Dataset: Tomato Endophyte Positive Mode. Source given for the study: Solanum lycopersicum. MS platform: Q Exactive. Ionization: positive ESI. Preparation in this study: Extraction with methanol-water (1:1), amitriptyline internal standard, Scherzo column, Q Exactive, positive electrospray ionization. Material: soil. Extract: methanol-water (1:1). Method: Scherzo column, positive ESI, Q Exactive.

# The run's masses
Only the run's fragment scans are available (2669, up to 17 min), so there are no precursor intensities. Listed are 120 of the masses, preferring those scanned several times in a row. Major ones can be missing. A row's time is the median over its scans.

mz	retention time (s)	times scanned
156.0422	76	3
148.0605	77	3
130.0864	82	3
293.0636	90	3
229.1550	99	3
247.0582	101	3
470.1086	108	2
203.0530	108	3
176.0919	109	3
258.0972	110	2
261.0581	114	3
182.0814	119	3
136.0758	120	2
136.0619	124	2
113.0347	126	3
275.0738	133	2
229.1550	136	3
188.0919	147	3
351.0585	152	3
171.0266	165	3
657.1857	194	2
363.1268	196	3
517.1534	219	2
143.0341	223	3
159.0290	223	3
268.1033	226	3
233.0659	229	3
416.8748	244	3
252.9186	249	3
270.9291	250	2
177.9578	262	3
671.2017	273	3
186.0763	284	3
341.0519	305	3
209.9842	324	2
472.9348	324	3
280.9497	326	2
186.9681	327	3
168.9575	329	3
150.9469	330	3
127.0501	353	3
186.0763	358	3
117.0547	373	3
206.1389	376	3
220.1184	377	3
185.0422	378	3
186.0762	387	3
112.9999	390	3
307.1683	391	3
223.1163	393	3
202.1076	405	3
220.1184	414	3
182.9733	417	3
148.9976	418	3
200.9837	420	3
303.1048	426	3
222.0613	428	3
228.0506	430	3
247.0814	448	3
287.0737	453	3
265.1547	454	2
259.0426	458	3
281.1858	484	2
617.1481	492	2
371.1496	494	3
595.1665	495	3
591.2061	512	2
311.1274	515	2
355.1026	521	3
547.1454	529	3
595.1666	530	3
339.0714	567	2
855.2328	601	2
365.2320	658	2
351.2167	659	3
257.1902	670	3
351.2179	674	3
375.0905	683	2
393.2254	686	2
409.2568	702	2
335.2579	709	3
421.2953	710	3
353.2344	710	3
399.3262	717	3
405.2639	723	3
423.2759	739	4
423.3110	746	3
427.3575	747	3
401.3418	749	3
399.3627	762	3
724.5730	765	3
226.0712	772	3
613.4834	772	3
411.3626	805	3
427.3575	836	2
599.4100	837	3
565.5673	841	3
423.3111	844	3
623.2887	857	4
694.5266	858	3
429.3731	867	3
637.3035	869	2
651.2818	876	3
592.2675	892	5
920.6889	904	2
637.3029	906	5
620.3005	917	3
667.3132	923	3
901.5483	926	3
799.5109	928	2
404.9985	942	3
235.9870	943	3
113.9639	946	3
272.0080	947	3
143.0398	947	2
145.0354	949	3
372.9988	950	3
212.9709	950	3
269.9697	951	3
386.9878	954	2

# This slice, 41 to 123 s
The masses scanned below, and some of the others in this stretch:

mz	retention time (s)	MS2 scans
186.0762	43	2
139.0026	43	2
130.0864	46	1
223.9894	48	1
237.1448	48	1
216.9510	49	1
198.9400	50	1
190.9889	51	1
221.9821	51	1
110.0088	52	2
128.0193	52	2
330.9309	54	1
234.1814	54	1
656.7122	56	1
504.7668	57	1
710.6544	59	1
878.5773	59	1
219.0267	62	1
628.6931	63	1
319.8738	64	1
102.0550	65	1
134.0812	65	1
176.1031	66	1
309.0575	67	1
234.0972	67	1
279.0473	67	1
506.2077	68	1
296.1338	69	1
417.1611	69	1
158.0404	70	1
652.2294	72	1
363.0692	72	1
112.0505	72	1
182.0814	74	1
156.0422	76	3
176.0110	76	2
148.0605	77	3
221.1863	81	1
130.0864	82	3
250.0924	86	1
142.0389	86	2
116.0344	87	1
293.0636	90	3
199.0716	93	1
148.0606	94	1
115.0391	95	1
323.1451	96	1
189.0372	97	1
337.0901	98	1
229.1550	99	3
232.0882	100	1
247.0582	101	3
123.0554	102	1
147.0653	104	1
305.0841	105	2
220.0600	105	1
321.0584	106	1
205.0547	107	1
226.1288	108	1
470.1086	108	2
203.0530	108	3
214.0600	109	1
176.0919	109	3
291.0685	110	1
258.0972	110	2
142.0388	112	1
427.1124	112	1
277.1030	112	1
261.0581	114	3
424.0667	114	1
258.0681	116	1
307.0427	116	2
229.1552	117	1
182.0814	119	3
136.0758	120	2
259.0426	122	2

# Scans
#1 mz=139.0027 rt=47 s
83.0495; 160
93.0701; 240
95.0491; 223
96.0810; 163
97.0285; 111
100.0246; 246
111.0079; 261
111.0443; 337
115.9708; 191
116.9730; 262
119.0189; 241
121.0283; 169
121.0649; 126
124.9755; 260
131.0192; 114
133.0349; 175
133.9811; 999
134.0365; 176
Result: Best ion formula, uncertain: C6H3O4+. Much of the strong signal is not assigned to this ion.

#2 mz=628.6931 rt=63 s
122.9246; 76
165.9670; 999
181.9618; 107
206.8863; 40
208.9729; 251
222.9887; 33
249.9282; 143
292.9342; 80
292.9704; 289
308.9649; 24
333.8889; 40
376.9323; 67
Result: Reads as inorganic or metal-containing ion.

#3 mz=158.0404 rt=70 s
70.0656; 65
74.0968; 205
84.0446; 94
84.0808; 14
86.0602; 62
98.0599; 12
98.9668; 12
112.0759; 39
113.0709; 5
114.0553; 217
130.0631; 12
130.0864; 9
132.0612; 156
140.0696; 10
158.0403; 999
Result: Small ions: 84.0446 C4H6NO+, 70.0656 C4H8N+. Often a marker: 84.0446 (glutamate or glutamine fragment), 70.0656 (proline immonium); isomers are possible.

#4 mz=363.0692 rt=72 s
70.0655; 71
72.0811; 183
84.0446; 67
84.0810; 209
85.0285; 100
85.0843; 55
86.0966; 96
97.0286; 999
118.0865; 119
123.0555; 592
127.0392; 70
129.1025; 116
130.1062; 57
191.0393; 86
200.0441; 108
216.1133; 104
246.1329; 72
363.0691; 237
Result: Small ions: 129.1025 C6H13N2O+, 127.0392 C6H7O3+, 123.0555 C6H7N2O+, 118.0865 C5H12NO2+, 97.0286 C5H5O2+, 86.0966 C5H12N+, 85.0285 C4H5O2+, 84.0810 C5H10N+, 84.0446 C4H6NO+, 72.0811 C4H10N+, 70.0655 C4H8N+. Often a marker: 84.0810 (lysine or pipecolate immonium); isomers are possible.

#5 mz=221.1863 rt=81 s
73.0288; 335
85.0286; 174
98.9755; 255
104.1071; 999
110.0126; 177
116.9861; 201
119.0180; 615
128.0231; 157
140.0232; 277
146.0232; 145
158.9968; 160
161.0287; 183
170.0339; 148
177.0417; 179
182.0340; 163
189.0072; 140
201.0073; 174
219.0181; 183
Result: Small ions: 104.1071 C5H14NO+. Often a marker: 104.1071 (choline); isomers are possible.

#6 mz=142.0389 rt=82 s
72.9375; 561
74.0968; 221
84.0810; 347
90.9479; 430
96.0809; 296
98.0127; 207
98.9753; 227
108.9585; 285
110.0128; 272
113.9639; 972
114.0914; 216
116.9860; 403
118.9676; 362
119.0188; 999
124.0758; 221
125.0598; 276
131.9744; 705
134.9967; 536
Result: Mass differences fit CH4O to 110.0128.

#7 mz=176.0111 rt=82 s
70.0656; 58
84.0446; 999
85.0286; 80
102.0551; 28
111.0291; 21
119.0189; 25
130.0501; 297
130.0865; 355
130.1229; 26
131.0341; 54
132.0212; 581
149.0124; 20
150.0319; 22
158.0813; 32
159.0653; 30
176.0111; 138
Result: Best ion formula, uncertain: C7H7KNO2+. This ion alone may not settle the call.
Peak formulas, by exact mass: 84.0446 = C4H6NO+; 85.0286 = C4H5O2+; 132.0212 = C6H7KN+; 176.0111 = C7H7KNO2+ (precursor)

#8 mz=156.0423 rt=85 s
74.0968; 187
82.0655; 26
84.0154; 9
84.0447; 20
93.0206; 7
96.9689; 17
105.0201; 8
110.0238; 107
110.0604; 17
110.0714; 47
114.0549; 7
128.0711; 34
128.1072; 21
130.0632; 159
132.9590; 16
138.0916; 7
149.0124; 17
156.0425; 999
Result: Small ions: 110.0238 C5H4NO2+, 84.0447 C4H6NO+.

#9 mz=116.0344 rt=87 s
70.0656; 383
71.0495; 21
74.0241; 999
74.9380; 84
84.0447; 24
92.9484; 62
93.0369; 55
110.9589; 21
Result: Tentatively Aspartic acid, NC(CC(=O)O)C(=O)O (C4H7NO4, [M+H-H2O]+). This ion alone may not settle the call.
Peak formulas, by exact mass: 74.0241 = C2H4NO2+

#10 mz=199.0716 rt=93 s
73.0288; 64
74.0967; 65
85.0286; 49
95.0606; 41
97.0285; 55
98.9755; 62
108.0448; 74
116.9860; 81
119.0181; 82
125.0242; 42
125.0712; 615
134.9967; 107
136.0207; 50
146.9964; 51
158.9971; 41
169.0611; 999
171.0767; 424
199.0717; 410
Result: Best ion formula, uncertain: C8H11N2O4+.
Peak formulas, by exact mass: 73.0288 = C3H5O2+; 85.0286 = C4H5O2+; 95.0606 = C5H7N2+; 97.0285 = C5H5O2+; 108.0448 = C6H6NO+; 125.0242 = C6H5O3+; 125.0712 = C6H9N2O+; 169.0611 = C7H9N2O3+; 171.0767 = C7H11N2O3+; 199.0717 = C8H11N2O4+ (precursor)

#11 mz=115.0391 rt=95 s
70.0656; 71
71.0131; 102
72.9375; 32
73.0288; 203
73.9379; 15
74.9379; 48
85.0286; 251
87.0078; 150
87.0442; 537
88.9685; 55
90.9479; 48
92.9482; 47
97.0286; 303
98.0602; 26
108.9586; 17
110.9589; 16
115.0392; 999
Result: Mass differences fit H2O to 97.0286, CO to 87.0442, CH2O to 85.0286, C2H2O to 73.0288. Small ions: 97.0286 C5H5O2+, 87.0442 C4H7O2+, 87.0078 C3H3O3+, 85.0286 C4H5O2+, 73.0288 C3H5O2+, 71.0131 C3H3O2+.

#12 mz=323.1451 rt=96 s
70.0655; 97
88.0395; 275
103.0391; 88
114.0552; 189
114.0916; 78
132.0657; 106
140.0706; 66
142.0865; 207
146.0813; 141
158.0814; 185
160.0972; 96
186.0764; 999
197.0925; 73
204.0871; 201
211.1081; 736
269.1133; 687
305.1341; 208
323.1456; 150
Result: Tentatively avenic acid A, O=C(O)C(O)CCNC(CCNC(CCO)C(=O)O)C(=O)O (C12H22N2O8, [M+H]+). Likely class: Carboxylic acids and derivatives.
Possible structures for C12H22N2O8 [M+H]+ (probability): avenic acid A, O=C(O)C(O)CCNC(CCNC(CCO)C(=O)O)C(=O)O 51%; CC(O)C(NCCC(NCCC(O)C(=O)O)C(=O)O)C(=O)O 10%; none of these 39%
Peak formulas, by exact mass: 70.0655 = C4H8N+; 88.0395 = C3H6NO2+; 103.0391 = C4H7O3+; 114.0552 = C5H8NO2+; 114.0916 = C6H12NO+; 132.0657 = C5H10NO3+; 140.0706 = C7H10NO2+; 142.0865 = C7H12NO2+; 146.0813 = C6H12NO3+; 158.0814 = C7H12NO3+; 160.0972 = C7H14NO3+; 186.0764 = C8H12NO4+; 197.0925 = C9H13N2O3+; 204.0871 = C8H14NO5+; 211.1081 = C10H15N2O3+; 269.1133 = C12H17N2O5+; 305.1341 = C12H21N2O7+; 323.1456 = C12H23N2O8+ (precursor)

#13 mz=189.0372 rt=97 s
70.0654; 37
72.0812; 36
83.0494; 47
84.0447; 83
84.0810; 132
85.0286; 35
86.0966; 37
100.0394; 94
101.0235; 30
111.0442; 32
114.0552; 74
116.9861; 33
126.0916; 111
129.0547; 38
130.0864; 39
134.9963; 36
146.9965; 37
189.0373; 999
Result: Small ions: 84.0447 C4H6NO+. Often a marker: 84.0447 (glutamate or glutamine fragment); isomers are possible.

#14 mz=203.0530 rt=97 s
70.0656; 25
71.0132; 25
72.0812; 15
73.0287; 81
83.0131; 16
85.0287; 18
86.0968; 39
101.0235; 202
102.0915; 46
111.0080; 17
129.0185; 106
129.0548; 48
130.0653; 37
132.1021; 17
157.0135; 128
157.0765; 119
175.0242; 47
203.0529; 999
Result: Small ions: 157.0765 C10H9N2+, 157.0135 C6H5O5+, 130.0653 C9H8N+, 129.0185 C5H5O4+, 73.0287 C3H5O2+. Often a marker: 130.0653 (indole methylene); isomers are possible.

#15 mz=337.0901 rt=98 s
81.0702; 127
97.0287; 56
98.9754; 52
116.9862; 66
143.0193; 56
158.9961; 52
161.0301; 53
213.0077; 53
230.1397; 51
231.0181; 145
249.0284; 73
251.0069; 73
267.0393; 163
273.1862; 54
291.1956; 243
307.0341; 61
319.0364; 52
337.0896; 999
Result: Small ions: 97.0287 C5H5O2+, 81.0702 C6H9+.

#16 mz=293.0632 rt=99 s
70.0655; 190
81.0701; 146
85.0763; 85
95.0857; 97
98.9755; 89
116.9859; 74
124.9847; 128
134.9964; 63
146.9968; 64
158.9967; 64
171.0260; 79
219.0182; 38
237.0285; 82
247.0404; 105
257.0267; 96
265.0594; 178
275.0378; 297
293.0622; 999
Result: Small ions: 95.0857 C7H11+, 85.0763 C4H9N2+, 81.0701 C6H9+, 70.0655 C4H8N+. Often a marker: 70.0655 (proline immonium); isomers are possible.

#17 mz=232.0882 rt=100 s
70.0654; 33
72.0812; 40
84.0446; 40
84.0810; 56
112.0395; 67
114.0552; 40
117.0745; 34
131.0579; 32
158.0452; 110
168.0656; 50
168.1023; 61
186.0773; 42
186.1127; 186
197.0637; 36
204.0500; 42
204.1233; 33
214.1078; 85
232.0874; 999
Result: No annotation.

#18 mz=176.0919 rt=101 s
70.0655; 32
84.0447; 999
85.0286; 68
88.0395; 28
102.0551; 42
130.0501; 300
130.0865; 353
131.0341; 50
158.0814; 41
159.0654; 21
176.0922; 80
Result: [M+H]+ of C7H13NO4; a weak lead is Poly(gamma-ethyl L-glutamate), CCOC(=O)CCC(N)C(=O)O or something close to it. Likely class: Carboxylic acids and derivatives.
Possible structures for C7H13NO4 [M+H]+ (probability): Poly(gamma-ethyl L-glutamate), CCOC(=O)CCC(N)C(=O)O 45%; none of these 55%
Peak formulas, by exact mass: 84.0447 = C4H6NO+; 85.0286 = C4H5O2+; 102.0551 = C4H8NO2+; 130.0501 = C5H8NO3+; 130.0865 = C6H12NO2+; 131.0341 = C5H7O4+; 158.0814 = C7H12NO3+; 176.0922 = C7H14NO4+ (precursor)

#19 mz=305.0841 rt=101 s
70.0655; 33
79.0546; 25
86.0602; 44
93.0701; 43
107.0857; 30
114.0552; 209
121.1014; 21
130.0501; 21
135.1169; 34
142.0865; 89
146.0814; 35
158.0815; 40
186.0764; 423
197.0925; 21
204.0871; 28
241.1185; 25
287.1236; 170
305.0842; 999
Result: The ion is C10H18NaO9+. This scan alone may not settle the call.

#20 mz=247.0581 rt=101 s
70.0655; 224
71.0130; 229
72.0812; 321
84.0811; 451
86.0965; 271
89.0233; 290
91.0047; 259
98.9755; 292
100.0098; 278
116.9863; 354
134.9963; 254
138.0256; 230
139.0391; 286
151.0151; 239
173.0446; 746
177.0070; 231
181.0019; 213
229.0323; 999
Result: Small ions: 139.0391 C7H7O3+, 89.0233 C3H5O3+, 86.0965 C5H12N+, 84.0811 C5H10N+, 72.0812 C4H10N+, 71.0130 C3H3O2+, 70.0655 C4H8N+. Often a marker: 86.0965 (leucine or isoleucine immonium), 84.0811 (lysine or pipecolate immonium), 70.0655 (proline immonium); isomers are possible.

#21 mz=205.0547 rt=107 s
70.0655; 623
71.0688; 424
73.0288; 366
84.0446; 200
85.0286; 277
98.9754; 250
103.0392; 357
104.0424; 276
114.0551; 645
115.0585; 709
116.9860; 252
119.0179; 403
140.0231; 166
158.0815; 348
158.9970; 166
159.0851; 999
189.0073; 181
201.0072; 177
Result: Small ions: 103.0392 C4H7O3+, 85.0286 C4H5O2+, 73.0288 C3H5O2+.

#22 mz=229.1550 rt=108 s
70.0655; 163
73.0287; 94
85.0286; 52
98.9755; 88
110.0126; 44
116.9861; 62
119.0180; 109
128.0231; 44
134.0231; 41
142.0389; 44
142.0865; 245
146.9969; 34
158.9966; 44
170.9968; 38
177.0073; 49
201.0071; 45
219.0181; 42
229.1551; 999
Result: The ion is C11H21N2O3+. This scan alone may not settle the call.

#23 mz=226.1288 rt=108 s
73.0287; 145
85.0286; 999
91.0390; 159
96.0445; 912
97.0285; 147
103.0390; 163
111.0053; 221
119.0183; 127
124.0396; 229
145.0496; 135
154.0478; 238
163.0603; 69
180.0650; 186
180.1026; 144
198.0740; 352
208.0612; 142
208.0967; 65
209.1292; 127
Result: Best ion formula, uncertain: C8H20NO6+.
Peak formulas, by exact mass: 73.0287 = C3H5O2+; 85.0286 = C4H5O2+; 91.0390 = C3H7O3+; 97.0285 = C5H5O2+; 103.0390 = C4H7O3+; 145.0496 = C6H9O4+; 163.0603 = C6H11O5+

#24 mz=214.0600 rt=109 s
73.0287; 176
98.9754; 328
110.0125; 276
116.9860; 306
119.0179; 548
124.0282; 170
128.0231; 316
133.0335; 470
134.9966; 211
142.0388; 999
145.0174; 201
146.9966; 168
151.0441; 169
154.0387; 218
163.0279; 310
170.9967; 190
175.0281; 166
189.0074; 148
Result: Mass differences fit C2H4O2 to 154.0387. Small ions: 73.0287 C3H5O2+.

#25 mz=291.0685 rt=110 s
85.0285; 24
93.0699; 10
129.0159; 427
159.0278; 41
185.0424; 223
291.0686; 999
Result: Ion C9H16NaO9+, likely [M+Na]+ of C9H16O9; structure open.
Possible structures for C9H16O9 [M+Na]+ (probability): 2-(beta-mannosyl)-glyceric acid, O=C(O)C(CO)OC1OC(CO)C(O)C(O)C1O 21%; beta-mannosylglycerate, O=C(OC1OC(CO)C(O)C(O)C1O)C(O)CO 8%; none of these 71%
Peak formulas, by exact mass: 85.0285 = C4H5O2+; 129.0159 = C3H6NaO4+; 185.0424 = C6H10NaO5+; 291.0686 = C9H16NaO9+ (precursor)

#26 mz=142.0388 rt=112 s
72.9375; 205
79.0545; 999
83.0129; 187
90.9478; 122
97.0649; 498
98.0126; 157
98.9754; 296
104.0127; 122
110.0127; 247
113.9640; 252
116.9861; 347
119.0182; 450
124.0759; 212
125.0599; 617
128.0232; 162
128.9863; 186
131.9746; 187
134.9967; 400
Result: Mass differences fit CH4O to 110.0127. Small ions: 83.0129 C4H3O2+, 79.0545 C6H7+.

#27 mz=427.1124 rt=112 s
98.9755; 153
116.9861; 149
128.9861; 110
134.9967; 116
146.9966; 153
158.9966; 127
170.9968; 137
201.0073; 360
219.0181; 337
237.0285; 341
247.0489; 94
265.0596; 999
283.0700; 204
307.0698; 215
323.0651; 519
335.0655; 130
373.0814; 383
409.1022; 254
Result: Reads as metal adduct ion.

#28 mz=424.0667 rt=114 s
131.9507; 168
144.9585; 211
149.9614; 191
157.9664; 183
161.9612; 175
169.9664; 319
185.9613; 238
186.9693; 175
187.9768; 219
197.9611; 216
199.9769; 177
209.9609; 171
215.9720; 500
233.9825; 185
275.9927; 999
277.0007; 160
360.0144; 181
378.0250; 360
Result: Reads as inorganic or metal-containing ion.

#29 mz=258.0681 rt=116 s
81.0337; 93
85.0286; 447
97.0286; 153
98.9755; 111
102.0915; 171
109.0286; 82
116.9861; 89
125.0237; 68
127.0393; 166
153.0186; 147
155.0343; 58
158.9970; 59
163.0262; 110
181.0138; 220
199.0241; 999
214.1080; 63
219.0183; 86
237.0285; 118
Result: No annotation.

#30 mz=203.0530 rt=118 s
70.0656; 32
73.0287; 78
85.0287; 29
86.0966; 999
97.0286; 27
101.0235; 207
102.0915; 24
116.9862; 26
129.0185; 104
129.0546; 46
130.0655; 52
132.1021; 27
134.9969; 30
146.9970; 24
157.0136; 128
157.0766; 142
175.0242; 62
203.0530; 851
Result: Small ions: 157.0766 C10H9N2+, 157.0136 C6H5O5+, 130.0655 C9H8N+, 129.0185 C5H5O4+, 73.0287 C3H5O2+.

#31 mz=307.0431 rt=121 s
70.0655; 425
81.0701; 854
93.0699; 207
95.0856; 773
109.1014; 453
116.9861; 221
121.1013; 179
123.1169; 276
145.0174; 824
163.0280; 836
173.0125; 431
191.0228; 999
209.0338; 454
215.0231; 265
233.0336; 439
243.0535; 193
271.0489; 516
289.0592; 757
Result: Small ions: 95.0856 C7H11+, 93.0699 C7H9+, 81.0701 C6H9+, 70.0655 C4H8N+. Often a marker: 70.0655 (proline immonium); isomers are possible.

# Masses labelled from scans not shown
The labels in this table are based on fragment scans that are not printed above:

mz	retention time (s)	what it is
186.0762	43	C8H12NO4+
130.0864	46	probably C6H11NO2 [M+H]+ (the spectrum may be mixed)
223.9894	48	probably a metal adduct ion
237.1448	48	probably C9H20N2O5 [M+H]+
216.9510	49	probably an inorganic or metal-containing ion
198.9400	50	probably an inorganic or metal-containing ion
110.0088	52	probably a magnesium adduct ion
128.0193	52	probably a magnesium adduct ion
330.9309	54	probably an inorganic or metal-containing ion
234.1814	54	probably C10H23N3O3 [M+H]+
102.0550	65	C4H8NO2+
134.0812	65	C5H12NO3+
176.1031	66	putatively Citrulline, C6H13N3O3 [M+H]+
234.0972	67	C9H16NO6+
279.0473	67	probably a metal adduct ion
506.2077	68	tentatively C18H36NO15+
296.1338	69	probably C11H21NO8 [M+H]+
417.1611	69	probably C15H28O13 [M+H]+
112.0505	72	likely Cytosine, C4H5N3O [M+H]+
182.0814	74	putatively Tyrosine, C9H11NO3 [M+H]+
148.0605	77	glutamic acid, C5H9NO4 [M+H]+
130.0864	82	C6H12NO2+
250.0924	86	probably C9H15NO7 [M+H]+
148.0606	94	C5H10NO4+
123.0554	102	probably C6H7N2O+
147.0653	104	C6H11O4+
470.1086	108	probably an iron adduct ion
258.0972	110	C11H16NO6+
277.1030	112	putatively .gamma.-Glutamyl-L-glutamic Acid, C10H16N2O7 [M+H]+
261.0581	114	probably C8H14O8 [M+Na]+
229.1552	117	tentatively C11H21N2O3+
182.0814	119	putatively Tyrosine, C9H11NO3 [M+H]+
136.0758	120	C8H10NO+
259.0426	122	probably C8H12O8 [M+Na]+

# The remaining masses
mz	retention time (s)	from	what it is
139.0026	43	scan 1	tentatively C6H3O4+ (the spectrum may be mixed)
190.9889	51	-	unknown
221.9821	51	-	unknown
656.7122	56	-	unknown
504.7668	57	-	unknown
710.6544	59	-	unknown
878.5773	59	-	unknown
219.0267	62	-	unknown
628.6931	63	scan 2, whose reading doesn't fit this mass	unknown
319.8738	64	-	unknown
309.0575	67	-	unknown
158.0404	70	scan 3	unknown
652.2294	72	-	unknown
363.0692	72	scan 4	unknown
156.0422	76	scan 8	unknown
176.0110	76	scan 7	tentatively C7H7KNO2+
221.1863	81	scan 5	unknown
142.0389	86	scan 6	unknown
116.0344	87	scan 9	tentatively Aspartic acid, C4H7NO4 [M+H-H2O]+
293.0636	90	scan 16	unknown
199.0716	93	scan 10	tentatively C8H11N2O4+
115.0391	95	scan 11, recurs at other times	unknown (perhaps background, or a peak's tail)
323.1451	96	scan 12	tentatively avenic acid A, C12H22N2O8 [M+H]+
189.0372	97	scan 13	unknown
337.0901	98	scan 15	unknown
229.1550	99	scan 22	probably C11H21N2O3+
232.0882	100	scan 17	unknown
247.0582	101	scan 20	unknown
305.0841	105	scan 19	probably C10H18NaO9+
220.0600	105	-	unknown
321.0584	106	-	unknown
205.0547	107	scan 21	unknown
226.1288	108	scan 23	tentatively C8H20NO6+
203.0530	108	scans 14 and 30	unknown
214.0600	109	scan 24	unknown
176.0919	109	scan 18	tentatively Poly(gamma-ethyl L-glutamate) or an isomer, C7H13NO4 [M+H]+
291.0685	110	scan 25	probably C9H16O9 [M+Na]+
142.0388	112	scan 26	unknown
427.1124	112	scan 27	probably a metal adduct ion
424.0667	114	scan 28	probably an inorganic or metal-containing ion
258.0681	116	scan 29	unknown
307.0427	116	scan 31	unknown